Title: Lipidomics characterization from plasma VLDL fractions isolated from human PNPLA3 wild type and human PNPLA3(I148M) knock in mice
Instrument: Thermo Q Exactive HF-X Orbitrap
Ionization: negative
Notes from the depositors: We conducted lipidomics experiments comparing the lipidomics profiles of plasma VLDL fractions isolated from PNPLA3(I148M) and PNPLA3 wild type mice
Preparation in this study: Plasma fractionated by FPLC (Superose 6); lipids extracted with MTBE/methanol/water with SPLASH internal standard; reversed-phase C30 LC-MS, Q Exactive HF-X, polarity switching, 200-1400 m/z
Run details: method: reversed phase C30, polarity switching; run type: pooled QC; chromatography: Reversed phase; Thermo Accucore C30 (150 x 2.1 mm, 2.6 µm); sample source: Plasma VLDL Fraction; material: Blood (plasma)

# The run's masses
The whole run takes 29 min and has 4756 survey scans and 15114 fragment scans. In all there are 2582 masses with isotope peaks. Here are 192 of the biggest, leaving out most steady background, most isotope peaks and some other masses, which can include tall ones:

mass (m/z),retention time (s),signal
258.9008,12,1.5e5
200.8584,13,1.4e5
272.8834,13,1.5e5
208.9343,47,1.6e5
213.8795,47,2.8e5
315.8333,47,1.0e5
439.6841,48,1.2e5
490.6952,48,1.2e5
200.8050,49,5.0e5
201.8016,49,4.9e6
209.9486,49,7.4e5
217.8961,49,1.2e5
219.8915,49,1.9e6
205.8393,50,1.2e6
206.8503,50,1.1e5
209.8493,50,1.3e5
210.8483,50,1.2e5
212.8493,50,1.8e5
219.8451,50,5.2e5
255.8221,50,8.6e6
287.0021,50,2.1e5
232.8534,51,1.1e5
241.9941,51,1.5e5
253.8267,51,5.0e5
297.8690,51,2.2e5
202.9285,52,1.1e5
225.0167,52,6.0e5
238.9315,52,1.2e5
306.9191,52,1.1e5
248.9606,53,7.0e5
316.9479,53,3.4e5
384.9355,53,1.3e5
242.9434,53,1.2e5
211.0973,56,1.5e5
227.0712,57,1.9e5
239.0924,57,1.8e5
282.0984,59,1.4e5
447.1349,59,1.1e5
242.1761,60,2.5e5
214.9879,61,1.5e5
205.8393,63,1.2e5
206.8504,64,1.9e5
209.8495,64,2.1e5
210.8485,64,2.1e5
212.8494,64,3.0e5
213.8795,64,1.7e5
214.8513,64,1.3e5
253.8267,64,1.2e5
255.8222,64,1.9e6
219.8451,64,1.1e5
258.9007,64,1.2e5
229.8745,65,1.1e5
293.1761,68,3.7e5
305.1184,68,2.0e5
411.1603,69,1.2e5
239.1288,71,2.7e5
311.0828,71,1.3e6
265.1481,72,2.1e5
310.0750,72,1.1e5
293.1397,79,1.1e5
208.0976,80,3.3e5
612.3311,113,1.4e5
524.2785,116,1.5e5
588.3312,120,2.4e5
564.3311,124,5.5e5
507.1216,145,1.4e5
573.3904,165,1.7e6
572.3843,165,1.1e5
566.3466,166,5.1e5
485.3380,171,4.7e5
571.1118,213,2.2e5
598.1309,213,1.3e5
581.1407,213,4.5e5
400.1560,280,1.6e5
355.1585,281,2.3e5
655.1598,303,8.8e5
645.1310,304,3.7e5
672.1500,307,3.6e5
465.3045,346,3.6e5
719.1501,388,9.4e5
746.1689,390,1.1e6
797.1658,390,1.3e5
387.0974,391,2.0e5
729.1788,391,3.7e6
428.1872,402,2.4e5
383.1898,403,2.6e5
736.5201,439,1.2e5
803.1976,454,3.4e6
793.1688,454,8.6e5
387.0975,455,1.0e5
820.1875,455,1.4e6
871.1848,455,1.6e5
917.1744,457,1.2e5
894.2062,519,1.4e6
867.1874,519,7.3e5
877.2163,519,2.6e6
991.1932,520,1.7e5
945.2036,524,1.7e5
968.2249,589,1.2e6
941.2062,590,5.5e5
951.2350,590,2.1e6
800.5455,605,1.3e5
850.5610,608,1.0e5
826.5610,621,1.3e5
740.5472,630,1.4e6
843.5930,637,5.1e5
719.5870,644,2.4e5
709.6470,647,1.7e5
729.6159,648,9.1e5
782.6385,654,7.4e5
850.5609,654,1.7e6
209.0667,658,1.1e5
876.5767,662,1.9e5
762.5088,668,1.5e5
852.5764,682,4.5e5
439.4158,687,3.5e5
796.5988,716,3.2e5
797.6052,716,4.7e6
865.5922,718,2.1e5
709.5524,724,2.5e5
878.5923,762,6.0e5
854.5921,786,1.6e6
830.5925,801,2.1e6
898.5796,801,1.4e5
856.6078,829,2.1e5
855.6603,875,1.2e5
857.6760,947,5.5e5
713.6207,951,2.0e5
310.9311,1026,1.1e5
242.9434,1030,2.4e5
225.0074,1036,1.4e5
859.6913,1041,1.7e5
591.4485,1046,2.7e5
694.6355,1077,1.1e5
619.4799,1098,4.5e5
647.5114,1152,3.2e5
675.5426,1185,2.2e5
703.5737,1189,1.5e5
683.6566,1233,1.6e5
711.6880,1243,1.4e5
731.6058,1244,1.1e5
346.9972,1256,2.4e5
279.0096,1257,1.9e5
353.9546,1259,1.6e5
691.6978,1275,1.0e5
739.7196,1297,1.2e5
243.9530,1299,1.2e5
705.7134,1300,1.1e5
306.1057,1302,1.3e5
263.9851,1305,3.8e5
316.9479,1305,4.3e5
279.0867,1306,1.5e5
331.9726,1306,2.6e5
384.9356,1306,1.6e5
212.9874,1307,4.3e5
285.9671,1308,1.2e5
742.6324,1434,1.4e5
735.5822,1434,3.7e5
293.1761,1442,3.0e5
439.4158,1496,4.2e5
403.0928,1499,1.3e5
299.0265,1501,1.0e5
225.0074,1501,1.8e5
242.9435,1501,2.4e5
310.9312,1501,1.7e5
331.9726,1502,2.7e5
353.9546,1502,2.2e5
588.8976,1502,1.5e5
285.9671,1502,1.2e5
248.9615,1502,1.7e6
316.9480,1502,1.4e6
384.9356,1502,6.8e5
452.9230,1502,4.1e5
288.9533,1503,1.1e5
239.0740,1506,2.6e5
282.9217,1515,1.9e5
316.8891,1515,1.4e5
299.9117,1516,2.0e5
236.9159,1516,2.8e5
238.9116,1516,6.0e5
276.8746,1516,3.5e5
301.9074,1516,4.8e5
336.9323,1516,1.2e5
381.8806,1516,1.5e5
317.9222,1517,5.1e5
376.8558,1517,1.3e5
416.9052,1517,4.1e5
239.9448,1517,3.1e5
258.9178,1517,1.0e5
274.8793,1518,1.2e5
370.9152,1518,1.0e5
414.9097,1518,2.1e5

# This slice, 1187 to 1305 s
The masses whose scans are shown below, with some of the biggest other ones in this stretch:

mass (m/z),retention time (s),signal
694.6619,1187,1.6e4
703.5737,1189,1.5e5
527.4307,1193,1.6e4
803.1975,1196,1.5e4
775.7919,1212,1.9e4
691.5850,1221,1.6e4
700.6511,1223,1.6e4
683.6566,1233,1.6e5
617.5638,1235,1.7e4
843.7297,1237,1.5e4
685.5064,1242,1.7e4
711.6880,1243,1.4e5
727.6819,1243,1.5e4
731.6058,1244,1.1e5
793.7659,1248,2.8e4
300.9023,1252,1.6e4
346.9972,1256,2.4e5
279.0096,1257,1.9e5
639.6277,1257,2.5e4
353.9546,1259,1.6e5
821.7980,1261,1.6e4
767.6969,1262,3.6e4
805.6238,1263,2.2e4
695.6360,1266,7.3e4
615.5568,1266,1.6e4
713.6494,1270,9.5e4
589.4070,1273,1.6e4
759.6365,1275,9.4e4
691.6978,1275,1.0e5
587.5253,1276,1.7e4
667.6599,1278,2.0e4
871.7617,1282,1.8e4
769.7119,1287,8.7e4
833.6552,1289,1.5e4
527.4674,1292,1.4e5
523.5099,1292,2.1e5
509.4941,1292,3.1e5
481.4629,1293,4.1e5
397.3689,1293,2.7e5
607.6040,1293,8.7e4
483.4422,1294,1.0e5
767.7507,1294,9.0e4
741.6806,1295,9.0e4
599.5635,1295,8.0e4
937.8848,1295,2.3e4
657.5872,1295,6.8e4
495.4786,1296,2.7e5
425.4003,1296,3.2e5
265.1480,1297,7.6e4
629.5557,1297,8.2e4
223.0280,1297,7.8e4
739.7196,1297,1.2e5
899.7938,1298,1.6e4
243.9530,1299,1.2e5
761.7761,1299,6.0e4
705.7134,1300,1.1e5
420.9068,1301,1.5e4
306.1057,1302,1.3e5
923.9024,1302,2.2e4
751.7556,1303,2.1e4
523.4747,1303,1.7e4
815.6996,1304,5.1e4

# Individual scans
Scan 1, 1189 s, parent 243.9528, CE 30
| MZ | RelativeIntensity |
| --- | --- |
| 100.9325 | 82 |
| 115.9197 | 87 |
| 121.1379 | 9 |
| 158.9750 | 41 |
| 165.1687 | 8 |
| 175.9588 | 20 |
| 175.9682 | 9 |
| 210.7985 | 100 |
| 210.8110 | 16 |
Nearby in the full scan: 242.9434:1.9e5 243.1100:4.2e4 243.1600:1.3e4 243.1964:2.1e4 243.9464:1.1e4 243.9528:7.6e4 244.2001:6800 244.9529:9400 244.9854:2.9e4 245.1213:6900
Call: Likely inorganic or metal-containing ion. Confidence 0.80.

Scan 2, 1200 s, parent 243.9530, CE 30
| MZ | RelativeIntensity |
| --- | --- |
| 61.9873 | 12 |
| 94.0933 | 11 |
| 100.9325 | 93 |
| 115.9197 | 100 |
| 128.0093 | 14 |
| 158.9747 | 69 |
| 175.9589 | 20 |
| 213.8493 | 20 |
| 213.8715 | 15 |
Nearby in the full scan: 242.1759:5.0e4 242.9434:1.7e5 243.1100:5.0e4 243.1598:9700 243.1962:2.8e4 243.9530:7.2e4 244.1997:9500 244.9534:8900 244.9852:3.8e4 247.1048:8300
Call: Likely inorganic or metal-containing ion. Confidence 0.80.

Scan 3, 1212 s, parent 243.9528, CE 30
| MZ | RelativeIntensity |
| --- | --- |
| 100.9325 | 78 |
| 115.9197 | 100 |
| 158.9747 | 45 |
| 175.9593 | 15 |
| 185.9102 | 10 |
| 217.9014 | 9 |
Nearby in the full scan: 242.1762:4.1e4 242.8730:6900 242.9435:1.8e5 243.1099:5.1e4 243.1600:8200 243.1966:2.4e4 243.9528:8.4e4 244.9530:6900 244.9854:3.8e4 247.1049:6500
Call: Likely inorganic or metal-containing ion. Confidence 0.80.

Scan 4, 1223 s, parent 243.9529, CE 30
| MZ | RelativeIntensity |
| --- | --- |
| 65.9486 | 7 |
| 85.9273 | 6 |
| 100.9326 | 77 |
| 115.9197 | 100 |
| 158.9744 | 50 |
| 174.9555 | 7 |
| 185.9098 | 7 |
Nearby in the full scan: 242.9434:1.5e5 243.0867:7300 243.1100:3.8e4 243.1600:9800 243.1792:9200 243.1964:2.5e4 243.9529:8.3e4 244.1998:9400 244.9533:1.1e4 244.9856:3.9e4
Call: Likely inorganic or metal-containing ion. Confidence 0.80.

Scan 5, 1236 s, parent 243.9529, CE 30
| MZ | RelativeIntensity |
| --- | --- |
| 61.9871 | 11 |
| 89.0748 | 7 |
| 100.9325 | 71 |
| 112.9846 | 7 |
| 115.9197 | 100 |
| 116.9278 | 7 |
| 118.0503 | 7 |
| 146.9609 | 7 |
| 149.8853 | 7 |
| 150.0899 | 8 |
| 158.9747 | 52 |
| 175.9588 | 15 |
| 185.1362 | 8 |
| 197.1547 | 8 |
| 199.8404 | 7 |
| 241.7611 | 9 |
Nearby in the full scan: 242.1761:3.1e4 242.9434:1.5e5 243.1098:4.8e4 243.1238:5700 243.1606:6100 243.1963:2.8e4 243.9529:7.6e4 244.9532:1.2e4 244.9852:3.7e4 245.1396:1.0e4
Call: Likely inorganic or metal-containing ion. Confidence 0.80.

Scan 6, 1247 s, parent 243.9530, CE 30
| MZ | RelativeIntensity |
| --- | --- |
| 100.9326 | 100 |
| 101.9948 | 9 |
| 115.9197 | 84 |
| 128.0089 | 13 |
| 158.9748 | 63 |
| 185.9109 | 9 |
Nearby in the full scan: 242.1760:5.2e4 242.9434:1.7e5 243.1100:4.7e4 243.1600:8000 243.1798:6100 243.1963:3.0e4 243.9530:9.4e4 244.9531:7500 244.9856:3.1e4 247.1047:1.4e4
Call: Likely inorganic or metal-containing ion. Confidence 0.80.

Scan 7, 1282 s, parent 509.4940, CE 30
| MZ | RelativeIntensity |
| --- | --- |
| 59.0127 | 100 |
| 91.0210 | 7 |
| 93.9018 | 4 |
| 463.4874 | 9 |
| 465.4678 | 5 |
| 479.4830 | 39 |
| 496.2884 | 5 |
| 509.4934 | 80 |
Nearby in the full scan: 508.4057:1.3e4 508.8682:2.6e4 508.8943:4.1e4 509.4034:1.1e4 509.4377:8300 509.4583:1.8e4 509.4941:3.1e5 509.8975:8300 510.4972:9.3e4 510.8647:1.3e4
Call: Ion formula probably C33H65O3-.

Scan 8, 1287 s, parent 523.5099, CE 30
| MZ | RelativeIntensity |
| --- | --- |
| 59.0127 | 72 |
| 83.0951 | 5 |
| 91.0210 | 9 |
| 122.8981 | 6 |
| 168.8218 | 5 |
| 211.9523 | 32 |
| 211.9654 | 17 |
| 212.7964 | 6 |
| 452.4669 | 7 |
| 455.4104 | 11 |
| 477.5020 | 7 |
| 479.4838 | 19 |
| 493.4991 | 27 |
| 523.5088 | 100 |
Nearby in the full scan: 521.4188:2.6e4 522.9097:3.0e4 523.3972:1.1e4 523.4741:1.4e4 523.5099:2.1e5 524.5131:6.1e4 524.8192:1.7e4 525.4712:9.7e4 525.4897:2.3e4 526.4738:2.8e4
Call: Ion formula probably C34H67O3-. Confidence 0.69.
Fragment ions:
59.0127 C2H3O2-
477.5020 C33H65O- (CH2O2 lost)
479.4838 C32H63O2- (C2H4O lost)
493.4991 C33H65O2- (CH2O lost)
523.5088 precursor

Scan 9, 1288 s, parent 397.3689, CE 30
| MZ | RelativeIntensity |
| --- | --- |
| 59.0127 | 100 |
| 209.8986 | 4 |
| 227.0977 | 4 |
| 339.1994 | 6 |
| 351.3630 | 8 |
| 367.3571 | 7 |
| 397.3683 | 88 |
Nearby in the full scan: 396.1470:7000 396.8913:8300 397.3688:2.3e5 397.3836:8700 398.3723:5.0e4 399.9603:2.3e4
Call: Composition C25H49O3-; not identified further.

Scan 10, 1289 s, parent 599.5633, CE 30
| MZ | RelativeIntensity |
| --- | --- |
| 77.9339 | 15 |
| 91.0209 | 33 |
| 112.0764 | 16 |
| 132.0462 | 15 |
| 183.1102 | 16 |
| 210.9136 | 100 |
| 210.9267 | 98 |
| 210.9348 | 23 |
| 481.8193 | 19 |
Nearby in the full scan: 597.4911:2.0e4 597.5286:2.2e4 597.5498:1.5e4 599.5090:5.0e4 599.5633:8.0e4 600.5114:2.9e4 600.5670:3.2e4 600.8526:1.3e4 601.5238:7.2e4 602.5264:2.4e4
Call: Likely inorganic or metal-containing ion. Confidence 0.65.

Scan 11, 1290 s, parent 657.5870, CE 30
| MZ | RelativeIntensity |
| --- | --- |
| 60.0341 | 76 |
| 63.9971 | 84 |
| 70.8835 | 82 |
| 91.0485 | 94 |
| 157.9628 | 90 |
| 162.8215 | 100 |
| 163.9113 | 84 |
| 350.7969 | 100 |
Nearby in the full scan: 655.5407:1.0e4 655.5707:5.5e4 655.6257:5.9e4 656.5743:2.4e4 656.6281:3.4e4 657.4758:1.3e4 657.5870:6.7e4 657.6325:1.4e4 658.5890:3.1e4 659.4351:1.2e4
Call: Likely inorganic or metal-containing ion. Confidence 0.65.

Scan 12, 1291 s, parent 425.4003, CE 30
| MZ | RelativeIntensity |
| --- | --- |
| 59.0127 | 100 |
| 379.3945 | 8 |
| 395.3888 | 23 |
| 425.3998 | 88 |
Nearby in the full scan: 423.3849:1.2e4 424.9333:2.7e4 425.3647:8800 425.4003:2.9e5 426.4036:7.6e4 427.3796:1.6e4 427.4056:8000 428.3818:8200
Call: Composition C27H53O3-; not identified further.

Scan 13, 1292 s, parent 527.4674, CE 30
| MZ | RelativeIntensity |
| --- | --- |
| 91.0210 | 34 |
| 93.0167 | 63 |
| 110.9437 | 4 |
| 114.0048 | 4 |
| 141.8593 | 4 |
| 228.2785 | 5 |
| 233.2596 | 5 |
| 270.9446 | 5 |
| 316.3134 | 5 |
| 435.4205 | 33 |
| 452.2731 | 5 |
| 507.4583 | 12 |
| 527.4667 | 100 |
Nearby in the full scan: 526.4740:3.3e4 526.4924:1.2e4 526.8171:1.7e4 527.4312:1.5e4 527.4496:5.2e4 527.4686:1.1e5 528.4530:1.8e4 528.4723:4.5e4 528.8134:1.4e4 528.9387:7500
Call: Ion formula probably C32H63O5-. Another ion of the same compound would help confirm this.

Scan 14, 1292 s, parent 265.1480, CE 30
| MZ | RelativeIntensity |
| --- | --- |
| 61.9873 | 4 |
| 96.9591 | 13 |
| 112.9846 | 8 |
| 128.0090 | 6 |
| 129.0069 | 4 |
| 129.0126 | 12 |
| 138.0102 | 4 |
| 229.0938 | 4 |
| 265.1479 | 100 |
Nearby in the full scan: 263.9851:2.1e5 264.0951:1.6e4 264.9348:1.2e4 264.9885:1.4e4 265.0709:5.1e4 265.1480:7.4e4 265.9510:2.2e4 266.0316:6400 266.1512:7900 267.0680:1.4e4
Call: Composition C12H25O4S-; not identified further. The spectrum may be mixed.

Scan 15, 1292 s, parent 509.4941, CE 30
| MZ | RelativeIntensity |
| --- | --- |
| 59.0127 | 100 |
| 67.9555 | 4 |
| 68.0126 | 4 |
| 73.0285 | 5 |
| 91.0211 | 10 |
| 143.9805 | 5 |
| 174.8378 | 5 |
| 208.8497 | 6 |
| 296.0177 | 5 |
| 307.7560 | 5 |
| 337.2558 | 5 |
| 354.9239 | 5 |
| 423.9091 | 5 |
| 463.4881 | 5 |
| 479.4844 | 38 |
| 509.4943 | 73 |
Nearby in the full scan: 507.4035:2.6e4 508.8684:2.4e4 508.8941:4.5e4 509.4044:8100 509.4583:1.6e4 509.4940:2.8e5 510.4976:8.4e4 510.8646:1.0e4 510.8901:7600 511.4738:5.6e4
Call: Ion formula probably C33H65O3-.

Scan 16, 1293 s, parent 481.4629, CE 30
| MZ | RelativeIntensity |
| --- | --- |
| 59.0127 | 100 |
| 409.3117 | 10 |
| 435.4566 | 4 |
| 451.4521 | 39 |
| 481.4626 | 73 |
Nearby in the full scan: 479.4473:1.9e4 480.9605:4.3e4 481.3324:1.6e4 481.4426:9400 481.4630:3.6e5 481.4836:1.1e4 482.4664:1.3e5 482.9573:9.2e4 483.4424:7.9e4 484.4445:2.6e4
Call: Composition C31H61O3-; not identified further.

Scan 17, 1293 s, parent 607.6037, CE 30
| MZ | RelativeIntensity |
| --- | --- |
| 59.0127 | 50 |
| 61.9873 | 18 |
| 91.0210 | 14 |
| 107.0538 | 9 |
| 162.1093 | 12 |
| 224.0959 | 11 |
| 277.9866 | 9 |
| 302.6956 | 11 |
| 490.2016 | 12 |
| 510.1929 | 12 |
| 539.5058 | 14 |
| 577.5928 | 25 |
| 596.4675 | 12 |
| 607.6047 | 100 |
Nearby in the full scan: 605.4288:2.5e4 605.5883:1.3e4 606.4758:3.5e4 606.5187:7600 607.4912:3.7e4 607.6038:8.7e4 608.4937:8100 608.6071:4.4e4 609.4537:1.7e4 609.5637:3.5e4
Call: Ion formula probably C40H79O3-. This scan alone may not settle the call.

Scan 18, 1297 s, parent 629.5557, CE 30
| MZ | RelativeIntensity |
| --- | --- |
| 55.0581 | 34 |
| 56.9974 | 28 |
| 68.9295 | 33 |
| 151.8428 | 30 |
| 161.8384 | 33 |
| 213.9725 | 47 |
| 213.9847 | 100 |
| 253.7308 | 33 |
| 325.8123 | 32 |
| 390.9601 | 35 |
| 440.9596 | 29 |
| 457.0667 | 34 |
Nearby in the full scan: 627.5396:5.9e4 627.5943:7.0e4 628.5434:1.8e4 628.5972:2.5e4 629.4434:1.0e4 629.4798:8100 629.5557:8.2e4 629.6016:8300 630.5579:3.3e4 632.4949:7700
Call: Likely inorganic or metal-containing ion. Confidence 0.65.

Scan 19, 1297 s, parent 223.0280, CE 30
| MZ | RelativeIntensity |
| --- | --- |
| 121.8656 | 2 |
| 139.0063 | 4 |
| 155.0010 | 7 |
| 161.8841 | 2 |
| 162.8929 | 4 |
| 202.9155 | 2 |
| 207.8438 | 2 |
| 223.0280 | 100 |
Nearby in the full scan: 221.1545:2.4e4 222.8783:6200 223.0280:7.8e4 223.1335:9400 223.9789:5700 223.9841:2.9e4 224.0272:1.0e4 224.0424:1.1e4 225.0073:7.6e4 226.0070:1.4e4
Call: Likely inorganic or metal-containing ion. Confidence 0.65.

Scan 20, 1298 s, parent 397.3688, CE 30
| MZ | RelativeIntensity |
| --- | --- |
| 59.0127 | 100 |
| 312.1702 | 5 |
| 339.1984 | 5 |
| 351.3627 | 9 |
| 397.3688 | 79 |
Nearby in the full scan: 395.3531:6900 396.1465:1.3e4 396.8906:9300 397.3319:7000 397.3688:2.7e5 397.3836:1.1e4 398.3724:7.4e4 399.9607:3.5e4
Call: Composition C25H49O3-; not identified further.

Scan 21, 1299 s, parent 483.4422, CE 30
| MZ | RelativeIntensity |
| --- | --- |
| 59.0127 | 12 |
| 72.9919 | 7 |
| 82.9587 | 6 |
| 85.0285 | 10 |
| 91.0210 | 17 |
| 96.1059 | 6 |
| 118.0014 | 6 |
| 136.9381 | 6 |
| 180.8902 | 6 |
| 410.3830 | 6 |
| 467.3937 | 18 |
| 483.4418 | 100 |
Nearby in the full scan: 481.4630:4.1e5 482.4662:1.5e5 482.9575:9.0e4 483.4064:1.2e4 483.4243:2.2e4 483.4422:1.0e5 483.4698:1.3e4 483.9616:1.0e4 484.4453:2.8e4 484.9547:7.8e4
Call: Ion formula probably C30H59O4-. The spectrum may be mixed.

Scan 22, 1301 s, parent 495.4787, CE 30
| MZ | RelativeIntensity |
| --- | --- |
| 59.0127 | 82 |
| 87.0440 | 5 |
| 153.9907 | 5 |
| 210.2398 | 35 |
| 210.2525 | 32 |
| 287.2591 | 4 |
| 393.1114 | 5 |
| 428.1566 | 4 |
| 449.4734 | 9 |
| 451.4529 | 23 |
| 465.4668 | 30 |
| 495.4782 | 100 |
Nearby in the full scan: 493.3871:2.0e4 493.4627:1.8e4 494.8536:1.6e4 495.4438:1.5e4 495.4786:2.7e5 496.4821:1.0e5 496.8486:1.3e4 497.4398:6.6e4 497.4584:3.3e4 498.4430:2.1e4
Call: Composition C32H63O3-; not identified further.

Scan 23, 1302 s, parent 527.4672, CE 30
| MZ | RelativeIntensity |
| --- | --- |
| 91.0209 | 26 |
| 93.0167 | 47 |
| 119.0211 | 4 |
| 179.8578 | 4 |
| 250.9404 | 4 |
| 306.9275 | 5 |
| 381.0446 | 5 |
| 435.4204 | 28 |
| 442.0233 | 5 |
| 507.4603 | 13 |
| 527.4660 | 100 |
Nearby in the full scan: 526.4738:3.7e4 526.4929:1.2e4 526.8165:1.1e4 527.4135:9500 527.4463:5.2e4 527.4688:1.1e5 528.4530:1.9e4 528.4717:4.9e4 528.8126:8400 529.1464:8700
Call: Ion formula probably C32H63O5-. Another ion of the same compound would help confirm this.

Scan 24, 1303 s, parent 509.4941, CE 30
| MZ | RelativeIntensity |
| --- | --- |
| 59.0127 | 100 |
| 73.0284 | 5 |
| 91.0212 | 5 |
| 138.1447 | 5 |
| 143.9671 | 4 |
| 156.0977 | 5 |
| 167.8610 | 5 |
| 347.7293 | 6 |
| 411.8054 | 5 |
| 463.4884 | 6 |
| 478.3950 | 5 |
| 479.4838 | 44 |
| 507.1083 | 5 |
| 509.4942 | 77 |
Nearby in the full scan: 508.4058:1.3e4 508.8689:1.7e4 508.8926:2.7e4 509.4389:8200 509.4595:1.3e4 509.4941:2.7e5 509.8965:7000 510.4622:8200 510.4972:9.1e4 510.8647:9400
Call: Ion formula probably C33H65O3-.

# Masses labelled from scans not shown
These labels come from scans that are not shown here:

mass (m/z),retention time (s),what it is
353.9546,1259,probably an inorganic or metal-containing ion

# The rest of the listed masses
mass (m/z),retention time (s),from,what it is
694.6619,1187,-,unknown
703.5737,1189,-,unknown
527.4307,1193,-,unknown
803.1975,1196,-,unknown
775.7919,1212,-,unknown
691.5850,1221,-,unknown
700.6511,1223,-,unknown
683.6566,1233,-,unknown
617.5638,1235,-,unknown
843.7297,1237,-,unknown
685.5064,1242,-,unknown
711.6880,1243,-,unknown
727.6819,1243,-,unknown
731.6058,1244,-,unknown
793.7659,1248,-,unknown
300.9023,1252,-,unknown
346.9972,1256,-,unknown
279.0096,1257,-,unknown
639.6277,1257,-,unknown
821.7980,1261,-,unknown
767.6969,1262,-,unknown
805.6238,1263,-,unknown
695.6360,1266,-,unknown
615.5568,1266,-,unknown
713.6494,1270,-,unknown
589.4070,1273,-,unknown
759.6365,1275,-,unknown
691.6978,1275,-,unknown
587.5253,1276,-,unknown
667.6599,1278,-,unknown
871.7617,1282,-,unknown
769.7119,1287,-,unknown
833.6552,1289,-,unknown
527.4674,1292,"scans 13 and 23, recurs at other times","tentatively C32H63O5- (perhaps background, or a peak's tail)"
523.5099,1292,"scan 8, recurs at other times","tentatively C34H67O3- (perhaps background, or a peak's tail)"
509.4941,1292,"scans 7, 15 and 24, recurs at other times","tentatively C33H65O3- (perhaps background, or a peak's tail)"
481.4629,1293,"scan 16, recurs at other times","probably C31H61O3- (perhaps background, or a peak's tail)"
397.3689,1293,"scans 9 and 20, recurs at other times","probably C25H49O3- (perhaps background, or a peak's tail)"
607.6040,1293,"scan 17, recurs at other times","tentatively C40H79O3- (perhaps background, or a peak's tail)"
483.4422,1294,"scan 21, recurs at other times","tentatively C30H59O4- (the spectrum may be mixed) (perhaps background, or a peak's tail)"
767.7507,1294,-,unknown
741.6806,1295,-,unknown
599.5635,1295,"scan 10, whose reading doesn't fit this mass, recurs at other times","unknown (perhaps background, or a peak's tail)"
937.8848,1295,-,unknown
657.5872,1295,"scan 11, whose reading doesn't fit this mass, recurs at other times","unknown (perhaps background, or a peak's tail)"
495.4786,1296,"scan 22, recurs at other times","probably C32H63O3- (perhaps background, or a peak's tail)"
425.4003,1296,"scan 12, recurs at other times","probably C27H53O3- (perhaps background, or a peak's tail)"
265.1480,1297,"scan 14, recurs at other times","probably C12H25O4S- (the spectrum may be mixed) (perhaps background, or a peak's tail)"
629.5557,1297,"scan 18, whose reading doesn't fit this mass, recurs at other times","unknown (perhaps background, or a peak's tail)"
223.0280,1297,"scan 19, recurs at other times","probably an inorganic or metal-containing ion (perhaps background, or a peak's tail)"
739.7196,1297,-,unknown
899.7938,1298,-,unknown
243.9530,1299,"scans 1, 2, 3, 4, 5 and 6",probably an inorganic or metal-containing ion
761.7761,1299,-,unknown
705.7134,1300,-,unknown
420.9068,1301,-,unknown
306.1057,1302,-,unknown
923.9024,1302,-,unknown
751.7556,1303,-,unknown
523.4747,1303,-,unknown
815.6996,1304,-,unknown